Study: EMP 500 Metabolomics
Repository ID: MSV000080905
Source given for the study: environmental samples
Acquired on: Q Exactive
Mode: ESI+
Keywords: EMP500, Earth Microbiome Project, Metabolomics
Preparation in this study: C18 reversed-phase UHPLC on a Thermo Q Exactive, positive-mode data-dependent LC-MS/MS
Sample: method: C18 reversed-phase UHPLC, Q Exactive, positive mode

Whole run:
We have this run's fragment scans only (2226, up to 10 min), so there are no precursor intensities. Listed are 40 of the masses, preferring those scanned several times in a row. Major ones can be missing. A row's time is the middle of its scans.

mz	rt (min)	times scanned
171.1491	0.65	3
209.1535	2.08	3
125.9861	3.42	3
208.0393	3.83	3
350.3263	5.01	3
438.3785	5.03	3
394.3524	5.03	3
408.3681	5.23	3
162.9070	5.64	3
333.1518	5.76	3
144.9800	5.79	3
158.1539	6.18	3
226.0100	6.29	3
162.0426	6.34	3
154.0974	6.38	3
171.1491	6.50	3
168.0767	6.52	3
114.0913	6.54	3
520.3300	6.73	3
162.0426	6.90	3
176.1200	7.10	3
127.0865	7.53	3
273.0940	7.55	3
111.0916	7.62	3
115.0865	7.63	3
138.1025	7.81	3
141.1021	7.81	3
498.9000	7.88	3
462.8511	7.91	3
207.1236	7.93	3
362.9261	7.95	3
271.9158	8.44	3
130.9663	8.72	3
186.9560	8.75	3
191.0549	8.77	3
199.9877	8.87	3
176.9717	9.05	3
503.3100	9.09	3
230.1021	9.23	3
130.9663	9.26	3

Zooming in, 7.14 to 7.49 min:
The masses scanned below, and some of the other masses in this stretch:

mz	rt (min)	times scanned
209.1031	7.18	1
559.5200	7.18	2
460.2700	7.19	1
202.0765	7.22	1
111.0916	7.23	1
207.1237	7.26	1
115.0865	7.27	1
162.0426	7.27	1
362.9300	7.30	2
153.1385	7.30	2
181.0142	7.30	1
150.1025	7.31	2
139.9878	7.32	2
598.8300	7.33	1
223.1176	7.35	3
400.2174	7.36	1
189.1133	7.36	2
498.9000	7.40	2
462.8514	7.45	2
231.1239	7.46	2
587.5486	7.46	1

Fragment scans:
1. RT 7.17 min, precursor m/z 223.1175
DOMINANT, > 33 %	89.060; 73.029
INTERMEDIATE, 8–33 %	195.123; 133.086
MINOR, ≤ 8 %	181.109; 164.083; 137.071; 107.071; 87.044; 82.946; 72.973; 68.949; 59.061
Tentatively 2-[2-[2-(2-hydroxyethoxy)ethoxy]ethoxy]ethyl formate, O=COCCOCCOCCOCCO (C9H18O6, [M+H]+). Class: Carboxylic acids and derivatives.
Peaks:
  73.029: C3H5O2+
  89.060: C4H9O2+
  195.123: C8H19O5+
Chance of each structure for C9H18O6 [M+H]+:
  54% 2-[2-[2-(2-hydroxyethoxy)ethoxy]ethoxy]ethyl formate, O=COCCOCCOCCOCCO
  46% something else

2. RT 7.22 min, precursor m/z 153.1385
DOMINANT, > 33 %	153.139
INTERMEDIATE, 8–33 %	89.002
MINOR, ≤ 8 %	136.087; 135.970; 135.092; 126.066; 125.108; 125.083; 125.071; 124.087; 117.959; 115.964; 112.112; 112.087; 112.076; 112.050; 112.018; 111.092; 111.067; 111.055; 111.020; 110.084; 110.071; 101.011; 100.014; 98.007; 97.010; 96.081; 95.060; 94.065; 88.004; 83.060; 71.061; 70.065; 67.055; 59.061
Tentative composition C9H17N2+.

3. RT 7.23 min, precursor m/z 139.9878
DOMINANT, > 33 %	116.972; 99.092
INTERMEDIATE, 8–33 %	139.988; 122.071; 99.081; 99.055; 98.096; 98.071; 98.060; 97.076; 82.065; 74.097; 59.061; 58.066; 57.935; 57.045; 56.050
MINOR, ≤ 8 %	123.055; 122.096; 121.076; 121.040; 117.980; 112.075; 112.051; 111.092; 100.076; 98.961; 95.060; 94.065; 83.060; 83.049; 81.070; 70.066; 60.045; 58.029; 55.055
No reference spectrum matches. Formula: undetermined.

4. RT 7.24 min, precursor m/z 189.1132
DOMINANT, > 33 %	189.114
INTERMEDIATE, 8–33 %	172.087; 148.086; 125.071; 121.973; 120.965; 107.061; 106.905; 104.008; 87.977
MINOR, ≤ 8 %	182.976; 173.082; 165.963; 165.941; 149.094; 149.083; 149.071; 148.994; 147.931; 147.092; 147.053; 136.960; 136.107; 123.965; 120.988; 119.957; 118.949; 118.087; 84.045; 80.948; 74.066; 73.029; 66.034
Tentative composition C10H13N4+.

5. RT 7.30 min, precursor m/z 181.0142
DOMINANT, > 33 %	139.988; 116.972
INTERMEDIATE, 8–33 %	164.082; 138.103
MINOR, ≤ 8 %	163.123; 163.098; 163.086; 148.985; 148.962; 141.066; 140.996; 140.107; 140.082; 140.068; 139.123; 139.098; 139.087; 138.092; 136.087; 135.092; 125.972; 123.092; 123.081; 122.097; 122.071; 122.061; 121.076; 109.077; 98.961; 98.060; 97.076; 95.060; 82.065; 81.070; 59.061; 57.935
Likely nickel adduct ion: NiC6H9N3+.

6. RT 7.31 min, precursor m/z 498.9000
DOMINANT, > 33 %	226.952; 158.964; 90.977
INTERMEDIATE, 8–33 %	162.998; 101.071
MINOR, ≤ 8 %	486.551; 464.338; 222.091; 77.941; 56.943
Reads as salt cluster ion.

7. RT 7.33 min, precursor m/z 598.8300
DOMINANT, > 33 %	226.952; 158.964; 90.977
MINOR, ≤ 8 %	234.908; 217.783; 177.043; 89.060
Reads as inorganic or metal-containing ion.

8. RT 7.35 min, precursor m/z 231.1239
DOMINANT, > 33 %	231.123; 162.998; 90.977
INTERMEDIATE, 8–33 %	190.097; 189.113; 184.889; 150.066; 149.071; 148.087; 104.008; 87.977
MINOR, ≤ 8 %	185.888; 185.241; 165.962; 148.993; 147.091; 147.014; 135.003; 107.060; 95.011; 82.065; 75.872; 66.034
Ion formula C12H15N4O+; adduct and structure open. A better scan would help confirm this.

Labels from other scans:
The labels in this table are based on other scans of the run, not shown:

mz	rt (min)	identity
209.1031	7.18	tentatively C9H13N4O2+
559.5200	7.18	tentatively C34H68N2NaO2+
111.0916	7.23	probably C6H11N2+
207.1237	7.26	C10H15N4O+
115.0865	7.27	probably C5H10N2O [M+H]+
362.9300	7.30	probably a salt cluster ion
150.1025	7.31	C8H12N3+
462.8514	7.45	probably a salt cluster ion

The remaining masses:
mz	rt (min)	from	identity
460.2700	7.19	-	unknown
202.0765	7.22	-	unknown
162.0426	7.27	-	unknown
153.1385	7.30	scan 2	tentatively C9H17N2+
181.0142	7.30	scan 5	probably a nickel adduct ion
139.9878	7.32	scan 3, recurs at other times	unknown (perhaps background, or a peak's tail)
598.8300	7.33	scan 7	probably an inorganic or metal-containing ion
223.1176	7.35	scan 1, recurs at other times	tentatively 2-[2-[2-(2-hydroxyethoxy)ethoxy]ethoxy]ethyl formate, C9H18O6 [M+H]+, usually a lab contaminant (perhaps background, or a peak's tail)
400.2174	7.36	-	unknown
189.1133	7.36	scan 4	tentatively C10H13N4+
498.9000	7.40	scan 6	probably a salt cluster ion
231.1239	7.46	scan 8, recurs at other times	probably C12H15N4O+ (perhaps background, or a peak's tail)
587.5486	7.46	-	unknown